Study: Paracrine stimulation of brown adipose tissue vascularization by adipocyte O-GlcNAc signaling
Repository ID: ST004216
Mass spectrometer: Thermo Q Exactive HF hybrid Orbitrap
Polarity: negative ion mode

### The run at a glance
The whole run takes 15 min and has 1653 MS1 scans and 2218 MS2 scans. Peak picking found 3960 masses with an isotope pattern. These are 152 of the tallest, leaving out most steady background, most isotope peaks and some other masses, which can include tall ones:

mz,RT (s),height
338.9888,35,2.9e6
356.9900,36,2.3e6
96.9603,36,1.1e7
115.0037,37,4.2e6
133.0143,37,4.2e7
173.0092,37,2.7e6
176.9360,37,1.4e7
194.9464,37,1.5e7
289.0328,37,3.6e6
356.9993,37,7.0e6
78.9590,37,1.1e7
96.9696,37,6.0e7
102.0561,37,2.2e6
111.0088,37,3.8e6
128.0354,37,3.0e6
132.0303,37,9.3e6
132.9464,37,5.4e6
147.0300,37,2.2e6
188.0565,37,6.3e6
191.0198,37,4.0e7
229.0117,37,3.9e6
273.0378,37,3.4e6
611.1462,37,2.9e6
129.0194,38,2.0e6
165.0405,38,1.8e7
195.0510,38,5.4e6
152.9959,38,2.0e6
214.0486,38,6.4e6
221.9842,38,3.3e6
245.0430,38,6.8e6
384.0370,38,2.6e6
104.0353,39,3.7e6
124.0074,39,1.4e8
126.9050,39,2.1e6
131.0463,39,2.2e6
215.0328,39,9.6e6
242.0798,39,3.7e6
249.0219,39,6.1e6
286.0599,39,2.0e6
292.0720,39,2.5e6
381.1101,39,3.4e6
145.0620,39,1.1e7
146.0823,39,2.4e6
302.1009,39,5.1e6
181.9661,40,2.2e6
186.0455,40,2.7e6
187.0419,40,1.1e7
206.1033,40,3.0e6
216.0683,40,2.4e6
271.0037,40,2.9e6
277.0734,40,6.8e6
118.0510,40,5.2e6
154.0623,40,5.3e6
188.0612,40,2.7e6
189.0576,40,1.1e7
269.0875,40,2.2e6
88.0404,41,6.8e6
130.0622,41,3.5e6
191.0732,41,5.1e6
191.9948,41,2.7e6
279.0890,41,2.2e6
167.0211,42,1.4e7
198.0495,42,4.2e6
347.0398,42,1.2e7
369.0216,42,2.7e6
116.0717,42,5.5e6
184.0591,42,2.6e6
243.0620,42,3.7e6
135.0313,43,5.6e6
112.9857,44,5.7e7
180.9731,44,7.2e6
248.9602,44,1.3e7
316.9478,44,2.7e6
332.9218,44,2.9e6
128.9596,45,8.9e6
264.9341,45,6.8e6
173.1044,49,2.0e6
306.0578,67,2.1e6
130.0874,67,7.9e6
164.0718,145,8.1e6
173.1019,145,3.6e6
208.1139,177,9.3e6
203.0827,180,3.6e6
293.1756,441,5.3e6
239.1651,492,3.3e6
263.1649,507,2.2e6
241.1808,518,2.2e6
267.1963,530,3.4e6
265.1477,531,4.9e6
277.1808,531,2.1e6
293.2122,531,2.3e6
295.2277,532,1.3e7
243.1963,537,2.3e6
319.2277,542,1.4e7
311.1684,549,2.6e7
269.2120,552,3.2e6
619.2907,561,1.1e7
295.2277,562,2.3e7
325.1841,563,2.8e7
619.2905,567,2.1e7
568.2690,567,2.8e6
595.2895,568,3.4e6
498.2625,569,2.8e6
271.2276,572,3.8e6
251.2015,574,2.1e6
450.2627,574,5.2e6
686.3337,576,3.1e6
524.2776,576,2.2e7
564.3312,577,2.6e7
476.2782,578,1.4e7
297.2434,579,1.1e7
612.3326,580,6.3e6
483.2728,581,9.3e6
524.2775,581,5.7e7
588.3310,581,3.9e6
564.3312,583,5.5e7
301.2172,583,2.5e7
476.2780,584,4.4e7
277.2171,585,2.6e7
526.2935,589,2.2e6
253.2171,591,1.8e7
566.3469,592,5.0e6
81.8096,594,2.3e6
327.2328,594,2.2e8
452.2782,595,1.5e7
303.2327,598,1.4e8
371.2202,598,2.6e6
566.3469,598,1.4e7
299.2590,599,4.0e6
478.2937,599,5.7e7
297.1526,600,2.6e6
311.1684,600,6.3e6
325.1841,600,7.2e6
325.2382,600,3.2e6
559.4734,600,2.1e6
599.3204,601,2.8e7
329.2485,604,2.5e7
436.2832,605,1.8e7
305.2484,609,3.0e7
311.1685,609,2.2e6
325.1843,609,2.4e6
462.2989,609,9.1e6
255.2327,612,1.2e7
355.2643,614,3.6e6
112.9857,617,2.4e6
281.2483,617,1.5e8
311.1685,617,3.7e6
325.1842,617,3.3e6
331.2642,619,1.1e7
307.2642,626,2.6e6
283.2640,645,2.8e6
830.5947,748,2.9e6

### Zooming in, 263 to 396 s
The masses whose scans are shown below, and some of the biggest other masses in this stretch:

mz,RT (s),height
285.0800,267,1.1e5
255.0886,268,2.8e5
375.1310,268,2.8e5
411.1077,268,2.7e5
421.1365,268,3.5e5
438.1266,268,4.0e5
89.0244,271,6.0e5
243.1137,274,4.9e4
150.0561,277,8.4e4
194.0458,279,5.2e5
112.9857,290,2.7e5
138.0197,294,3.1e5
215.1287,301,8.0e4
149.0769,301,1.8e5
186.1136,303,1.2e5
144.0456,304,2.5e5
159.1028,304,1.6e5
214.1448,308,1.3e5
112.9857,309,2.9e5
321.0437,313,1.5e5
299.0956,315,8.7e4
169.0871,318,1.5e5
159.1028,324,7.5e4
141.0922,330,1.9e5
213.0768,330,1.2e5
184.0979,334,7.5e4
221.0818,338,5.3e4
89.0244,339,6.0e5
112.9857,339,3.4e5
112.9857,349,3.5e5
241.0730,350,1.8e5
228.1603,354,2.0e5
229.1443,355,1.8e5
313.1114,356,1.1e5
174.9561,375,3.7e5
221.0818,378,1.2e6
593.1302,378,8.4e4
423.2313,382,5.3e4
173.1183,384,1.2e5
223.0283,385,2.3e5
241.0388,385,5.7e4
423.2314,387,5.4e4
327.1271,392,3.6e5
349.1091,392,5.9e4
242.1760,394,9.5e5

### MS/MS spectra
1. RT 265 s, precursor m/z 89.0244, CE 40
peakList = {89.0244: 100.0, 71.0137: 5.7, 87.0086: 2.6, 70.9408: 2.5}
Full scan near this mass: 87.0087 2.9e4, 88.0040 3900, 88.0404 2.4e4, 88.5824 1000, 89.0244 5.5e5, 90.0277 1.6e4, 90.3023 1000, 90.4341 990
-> Ion C3H5O3-, likely [M-H]- of C3H6O3; structure open.
Peaks:
89.0244 C3H5O3- precursor
71.0137 C3H3O2- loss of H2O

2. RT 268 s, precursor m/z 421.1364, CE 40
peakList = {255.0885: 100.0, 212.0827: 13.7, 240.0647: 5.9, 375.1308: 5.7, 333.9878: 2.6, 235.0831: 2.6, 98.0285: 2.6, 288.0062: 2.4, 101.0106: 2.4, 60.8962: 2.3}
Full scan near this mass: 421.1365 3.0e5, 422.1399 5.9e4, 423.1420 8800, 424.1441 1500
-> Composition C18H21N4O8-; not identified further. Class: Pteridines and derivatives.
Peaks:
375.1308 C17H19N4O6- loss of CH2O2
212.0827 C12H10N3O-

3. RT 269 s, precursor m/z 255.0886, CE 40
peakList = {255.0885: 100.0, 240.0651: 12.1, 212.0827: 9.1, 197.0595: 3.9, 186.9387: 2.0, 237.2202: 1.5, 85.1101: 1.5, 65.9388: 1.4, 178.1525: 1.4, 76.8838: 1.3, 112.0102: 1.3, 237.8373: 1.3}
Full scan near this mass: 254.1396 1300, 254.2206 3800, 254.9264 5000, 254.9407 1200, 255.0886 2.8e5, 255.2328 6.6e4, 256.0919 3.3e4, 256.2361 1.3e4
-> Elutes with scan 2, which has this ion among its fragments, so it may be a piece formed before the scan. Going by this scan only: Neutral losses: HNCO to 212.0827. Formula candidates: C13H11N4O2-, score 0.61. The first would be C13H12N4O2 as [M-H]-. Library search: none.

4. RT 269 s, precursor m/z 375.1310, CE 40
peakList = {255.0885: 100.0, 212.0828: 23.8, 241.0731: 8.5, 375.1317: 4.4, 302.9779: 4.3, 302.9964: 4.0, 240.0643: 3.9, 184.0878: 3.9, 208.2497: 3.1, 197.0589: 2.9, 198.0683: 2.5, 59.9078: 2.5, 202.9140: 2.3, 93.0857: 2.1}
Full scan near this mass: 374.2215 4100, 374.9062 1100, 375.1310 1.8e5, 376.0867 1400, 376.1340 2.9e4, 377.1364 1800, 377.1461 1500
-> Appears at about the same time as scan 2, and together they fit one molecule, C17H20N4O6, as [M+HCOO]- there and [M-H]- here. [M-H]-, C17H20N4O6, Cc1cc2nc3c(=O)[nH]c(=O)nc-3n(CC(O)C(O)C(O)CO)c2cc1C, Riboflavin [level 2]. (Organoheterocyclic compounds > Pteridines and derivatives).
Peaks:
375.1317 C17H19N4O6- precursor
212.0828 C12H10N3O- loss of C5H9NO5
184.0878 C11H10N3- loss of C6H9NO6

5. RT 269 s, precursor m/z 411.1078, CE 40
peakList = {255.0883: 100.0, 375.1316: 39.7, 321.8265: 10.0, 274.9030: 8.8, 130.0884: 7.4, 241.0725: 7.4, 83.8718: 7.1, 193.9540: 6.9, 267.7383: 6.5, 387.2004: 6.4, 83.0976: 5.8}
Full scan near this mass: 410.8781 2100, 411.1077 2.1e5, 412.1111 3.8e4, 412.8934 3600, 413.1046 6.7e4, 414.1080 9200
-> Appears at about the same time as scan 4, and the two masses fit one molecule, C17H20N4O6, as [M-H]- there and [M+Cl]- here. [M+Cl]- of C17H20N4O6, probably Riboflavin, Cc1cc2nc3c(=O)[nH]c(=O)nc-3n(CC(O)C(O)C(O)CO)c2cc1C. Class: Pteridines and derivatives. Another ion of the same compound would help confirm this.
Peaks:
375.1316 C17H19N4O6- loss of HCl

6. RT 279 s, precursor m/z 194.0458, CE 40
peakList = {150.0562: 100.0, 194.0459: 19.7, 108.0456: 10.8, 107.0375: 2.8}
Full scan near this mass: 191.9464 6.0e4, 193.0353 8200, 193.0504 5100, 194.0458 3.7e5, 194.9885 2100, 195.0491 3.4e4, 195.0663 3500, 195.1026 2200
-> Ion C9H8NO4-, likely [M-H]- of C9H9NO4; structure open.
Chance of each structure for C9H9NO4 [M-H]-:
N-Acetyl Mesalazine, CC(=O)Nc1ccc(O)c(C(=O)O)c1 (21%)
not listed (79%)
Peaks:
194.0459 C9H8NO4- precursor
150.0562 C8H8NO2- loss of CO2
108.0456 C6H6NO- loss of C3H2O3

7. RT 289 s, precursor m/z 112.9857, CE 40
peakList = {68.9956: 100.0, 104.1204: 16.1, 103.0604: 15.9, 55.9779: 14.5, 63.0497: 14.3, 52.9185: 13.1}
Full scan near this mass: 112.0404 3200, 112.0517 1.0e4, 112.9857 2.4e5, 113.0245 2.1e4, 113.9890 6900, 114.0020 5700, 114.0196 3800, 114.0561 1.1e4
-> Ion C2F3O2-, likely [M-H]- of C2HF3O2; structure open.
Chance of each structure for C2HF3O2 [M-H]-:
Trifluoroacetic acid, O=C(O)C(F)(F)F (50%)
2,2-difluoro-2-hydroxyacetyl fluoride, O=C(F)C(O)(F)F (12%)
3,3,4-trifluorodioxetane, FC1OOC1(F)F (5%)
not listed (33%)
Peaks:
68.9956 CF3- loss of CO2

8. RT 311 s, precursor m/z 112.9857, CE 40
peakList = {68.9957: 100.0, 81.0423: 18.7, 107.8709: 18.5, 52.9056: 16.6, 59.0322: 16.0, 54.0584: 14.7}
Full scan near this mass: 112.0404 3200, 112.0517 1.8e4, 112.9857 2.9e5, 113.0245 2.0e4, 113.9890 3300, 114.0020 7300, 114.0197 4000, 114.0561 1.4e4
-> Ion C2F3O2-, likely [M-H]- of C2HF3O2; structure open. Class: Carboxylic acids and derivatives.
Chance of each structure for C2HF3O2 [M-H]-:
Trifluoroacetic acid, O=C(O)C(F)(F)F (50%)
2,2-difluoro-2-hydroxyacetyl fluoride, O=C(F)C(O)(F)F (12%)
3,3,4-trifluorodioxetane, FC1OOC1(F)F (4%)
not listed (34%)
Peaks:
68.9957 CF3- loss of CO2

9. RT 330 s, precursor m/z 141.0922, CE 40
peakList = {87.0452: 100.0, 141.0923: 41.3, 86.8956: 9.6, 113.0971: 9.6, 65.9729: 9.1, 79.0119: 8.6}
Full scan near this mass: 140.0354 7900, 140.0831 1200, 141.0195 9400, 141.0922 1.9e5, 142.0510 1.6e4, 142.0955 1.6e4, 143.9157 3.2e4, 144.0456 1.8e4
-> [M-H]- of FA 8:1, C8H14O2.
Peaks:
141.0923 C8H13O2- precursor
113.0971 C7H13O- loss of CO
87.0452 C4H7O2- loss of C4H6

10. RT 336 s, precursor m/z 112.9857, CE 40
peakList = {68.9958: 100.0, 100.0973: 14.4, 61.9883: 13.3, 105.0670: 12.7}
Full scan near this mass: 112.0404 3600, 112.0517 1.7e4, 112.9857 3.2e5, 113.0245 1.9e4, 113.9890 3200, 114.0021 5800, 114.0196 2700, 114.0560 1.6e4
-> Composition C2F3O2-; not identified further. Class: Carboxylic acids and derivatives.
Peaks:
68.9958 CF3- loss of CO2

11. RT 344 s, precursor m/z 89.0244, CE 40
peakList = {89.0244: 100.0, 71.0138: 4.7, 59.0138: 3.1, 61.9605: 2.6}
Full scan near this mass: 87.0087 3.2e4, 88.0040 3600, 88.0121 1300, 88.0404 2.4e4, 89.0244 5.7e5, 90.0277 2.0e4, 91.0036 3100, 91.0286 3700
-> Ion C3H5O3-, likely [M-H]- of C3H6O3; structure open.
Peaks:
89.0244 C3H5O3- precursor
71.0138 C3H3O2- loss of H2O
59.0138 C2H3O2- loss of CH2O

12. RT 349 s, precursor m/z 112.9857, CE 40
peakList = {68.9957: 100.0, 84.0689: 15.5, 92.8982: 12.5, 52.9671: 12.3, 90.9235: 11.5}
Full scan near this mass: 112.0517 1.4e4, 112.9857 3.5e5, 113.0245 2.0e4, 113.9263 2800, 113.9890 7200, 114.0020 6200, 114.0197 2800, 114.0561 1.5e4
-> Composition C2F3O2-; not identified further. Class: Carboxylic acids and derivatives.
Peaks:
68.9957 CF3- loss of CO2

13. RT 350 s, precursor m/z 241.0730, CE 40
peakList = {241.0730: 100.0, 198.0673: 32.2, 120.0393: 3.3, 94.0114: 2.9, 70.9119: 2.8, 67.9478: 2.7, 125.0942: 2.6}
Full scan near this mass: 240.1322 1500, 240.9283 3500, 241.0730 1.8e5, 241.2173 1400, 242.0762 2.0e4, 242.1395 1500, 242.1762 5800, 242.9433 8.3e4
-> [M-H]- of C12H10N4O2; best candidate, uncertain: lumichrome, Cc1cc2nc3[nH]c(=O)[nH]c(=O)c3nc2cc1C.
Chance of each structure for C12H10N4O2 [M-H]-:
lumichrome, Cc1cc2nc3[nH]c(=O)[nH]c(=O)c3nc2cc1C (56%)
not listed (44%)
Peaks:
241.0730 C12H9N4O2- precursor
198.0673 C11H8N3O- loss of HNCO

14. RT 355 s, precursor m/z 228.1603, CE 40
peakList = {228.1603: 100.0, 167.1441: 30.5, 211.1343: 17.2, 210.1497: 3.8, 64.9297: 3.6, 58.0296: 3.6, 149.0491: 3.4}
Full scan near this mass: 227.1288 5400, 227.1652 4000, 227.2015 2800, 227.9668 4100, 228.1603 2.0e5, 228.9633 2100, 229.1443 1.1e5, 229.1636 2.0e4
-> Ion C12H22NO3-, likely [M-H]- of C12H23NO3; structure open. Class: Fatty Acyls.
Chance of each structure for C12H23NO3 [M-H]-:
12-amino-12-oxododecanoic acid, NC(=O)CCCCCCCCCCC(=O)O (in silico) (12%)
not listed (88%)
Peaks:
228.1603 C12H22NO3- precursor
211.1343 C12H19O3- loss of NH3
210.1497 C12H20NO2- loss of H2O
167.1441 C11H19O- loss of CH3NO2
58.0296 C2H4NO- loss of C10H18O2

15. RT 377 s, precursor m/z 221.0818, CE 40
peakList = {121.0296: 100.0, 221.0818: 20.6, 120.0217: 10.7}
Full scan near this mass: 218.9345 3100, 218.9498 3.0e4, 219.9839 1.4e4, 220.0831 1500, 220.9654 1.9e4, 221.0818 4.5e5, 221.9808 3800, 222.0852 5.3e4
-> Ion C12H13O4-, likely [M-H]- of C12H14O4; structure open.
Peaks:
221.0818 C12H13O4- precursor
121.0296 C7H5O2- loss of C5H8O2
120.0217 C7H4O2-•

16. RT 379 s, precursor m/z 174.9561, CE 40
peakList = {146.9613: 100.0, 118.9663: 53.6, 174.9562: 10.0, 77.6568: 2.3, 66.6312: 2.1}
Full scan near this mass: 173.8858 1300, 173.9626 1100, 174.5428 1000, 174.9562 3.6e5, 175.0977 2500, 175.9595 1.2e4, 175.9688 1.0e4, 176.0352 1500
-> Reads as inorganic or metal-containing ion. This scan alone may not settle the call.

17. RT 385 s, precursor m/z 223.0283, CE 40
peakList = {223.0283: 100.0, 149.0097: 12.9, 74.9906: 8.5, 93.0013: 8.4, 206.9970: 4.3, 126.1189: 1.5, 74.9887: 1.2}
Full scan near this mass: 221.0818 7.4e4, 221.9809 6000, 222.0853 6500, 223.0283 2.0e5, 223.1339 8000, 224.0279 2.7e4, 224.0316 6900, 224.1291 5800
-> Formula C7H12O6S ([M-H]-), rings plus double bonds: 2. No structure assigned.
Peaks:
223.0283 C7H11O6S- precursor
206.9970 C6H7O6S- loss of CH4
149.0097 C4H5O6- loss of C3H6S
93.0013 C2H5O2S- loss of C5H6O4
74.9906 C2H3OS- loss of C5H8O5

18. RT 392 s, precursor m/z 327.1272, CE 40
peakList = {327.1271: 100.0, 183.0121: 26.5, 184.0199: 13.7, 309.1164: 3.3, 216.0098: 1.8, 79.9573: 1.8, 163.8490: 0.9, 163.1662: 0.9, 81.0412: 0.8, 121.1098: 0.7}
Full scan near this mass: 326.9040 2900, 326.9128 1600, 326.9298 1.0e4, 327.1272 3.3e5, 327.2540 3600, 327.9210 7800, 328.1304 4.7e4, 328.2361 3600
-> Ion C16H23O5S-, likely [M-H]- of C16H24O5S; structure open. Class: Benzene and substituted derivatives.
Chance of each structure for C16H24O5S [M-H]-:
9-(4-sulfophenyl)decanoic acid, CC(CCCCCCCC(=O)O)c1ccc(S(=O)(=O)O)cc1 (46%)
not listed (54%)
Peaks:
327.1271 C16H23O5S- precursor
309.1164 C16H21O4S- loss of H2O
184.0199 C8H8O3S-•
183.0121 C8H7O3S- loss of C8H16O2

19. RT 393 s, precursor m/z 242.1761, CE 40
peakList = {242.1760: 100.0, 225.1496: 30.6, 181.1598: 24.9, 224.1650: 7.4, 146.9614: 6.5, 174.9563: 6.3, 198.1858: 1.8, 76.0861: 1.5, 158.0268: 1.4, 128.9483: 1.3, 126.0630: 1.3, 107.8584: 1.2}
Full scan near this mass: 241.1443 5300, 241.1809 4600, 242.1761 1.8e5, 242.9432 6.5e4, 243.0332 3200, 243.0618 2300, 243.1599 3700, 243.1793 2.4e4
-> Ion C13H24NO3-, likely [M-H]- of C13H25NO3; structure open. Class: Fatty Acyls.
Chance of each structure for C13H25NO3 [M-H]-:
13-amino-13-oxotridecanoic acid, NC(=O)CCCCCCCCCCCC(=O)O (in silico) (17%)
not listed (83%)
Peaks:
242.1760 C13H24NO3- precursor
225.1496 C13H21O3- loss of NH3
224.1650 C13H22NO2- loss of H2O
198.1858 C12H24NO- loss of CO2
181.1598 C12H21O- loss of CH3NO2

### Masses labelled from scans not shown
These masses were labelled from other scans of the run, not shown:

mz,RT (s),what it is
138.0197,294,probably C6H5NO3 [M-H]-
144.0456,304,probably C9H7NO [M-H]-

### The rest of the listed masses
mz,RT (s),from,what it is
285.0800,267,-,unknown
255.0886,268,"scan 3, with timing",probably an in-source fragment of the molecule that gives 375.1310 (putatively Riboflavin)
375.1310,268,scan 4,"putatively Riboflavin, C17H20N4O6 [M-H]-"
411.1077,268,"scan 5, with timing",probably [M+Cl]- of the molecule that gives 375.1310 (putatively Riboflavin)
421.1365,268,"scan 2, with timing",probably [M+HCOO]- of the molecule that gives 375.1310 (putatively Riboflavin)
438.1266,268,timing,probably [M+NO3]- of the molecule that gives 375.1310 (putatively Riboflavin)
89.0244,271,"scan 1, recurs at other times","probably C3H6O3 [M-H]- (perhaps background, or a peak's tail)"
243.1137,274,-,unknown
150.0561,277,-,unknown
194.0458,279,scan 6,probably C9H9NO4 [M-H]-
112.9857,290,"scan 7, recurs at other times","probably C2HF3O2 [M-H]- (perhaps background, or a peak's tail)"
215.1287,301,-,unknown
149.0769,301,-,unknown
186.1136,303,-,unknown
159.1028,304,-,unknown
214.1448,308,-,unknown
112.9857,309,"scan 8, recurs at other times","probably C2HF3O2 [M-H]- (perhaps background, or a peak's tail)"
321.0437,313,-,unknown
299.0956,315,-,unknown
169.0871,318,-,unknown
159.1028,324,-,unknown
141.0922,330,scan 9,"FA 8:1, C8H14O2 [M-H]-"
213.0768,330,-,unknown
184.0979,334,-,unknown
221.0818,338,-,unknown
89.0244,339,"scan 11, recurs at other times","probably C3H6O3 [M-H]- (perhaps background, or a peak's tail)"
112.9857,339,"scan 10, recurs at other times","C2F3O2- (perhaps background, or a peak's tail)"
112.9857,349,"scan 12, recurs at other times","C2F3O2- (perhaps background, or a peak's tail)"
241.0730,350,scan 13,"tentatively lumichrome, C12H10N4O2 [M-H]-"
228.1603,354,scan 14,probably C12H23NO3 [M-H]-
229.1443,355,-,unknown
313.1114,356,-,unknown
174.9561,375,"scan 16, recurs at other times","probably an inorganic or metal-containing ion (perhaps background, or a peak's tail)"
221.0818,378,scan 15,probably C12H14O4 [M-H]-
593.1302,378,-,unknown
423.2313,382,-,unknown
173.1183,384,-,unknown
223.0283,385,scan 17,probably C7H12O6S [M-H]-
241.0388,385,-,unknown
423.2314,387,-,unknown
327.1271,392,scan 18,probably C16H24O5S [M-H]-
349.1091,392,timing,probably [M+Na-2H]- of the molecule that gives 327.1271 (C16H24O5S)
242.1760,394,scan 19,probably C13H25NO3 [M-H]-

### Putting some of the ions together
- At 268 s, 5 masses probably come from one molecule, putatively Riboflavin (C17H20N4O6): 375.1310 [M-H]-, 421.1365 [M+HCOO]-, 411.1077 [M+Cl]-, 438.1266 [M+NO3]- and 255.0886 fragment.
- At 392 s, 2 masses probably come from one molecule, C16H24O5S: 327.1271 [M-H]- and 349.1091 [M+Na-2H]-.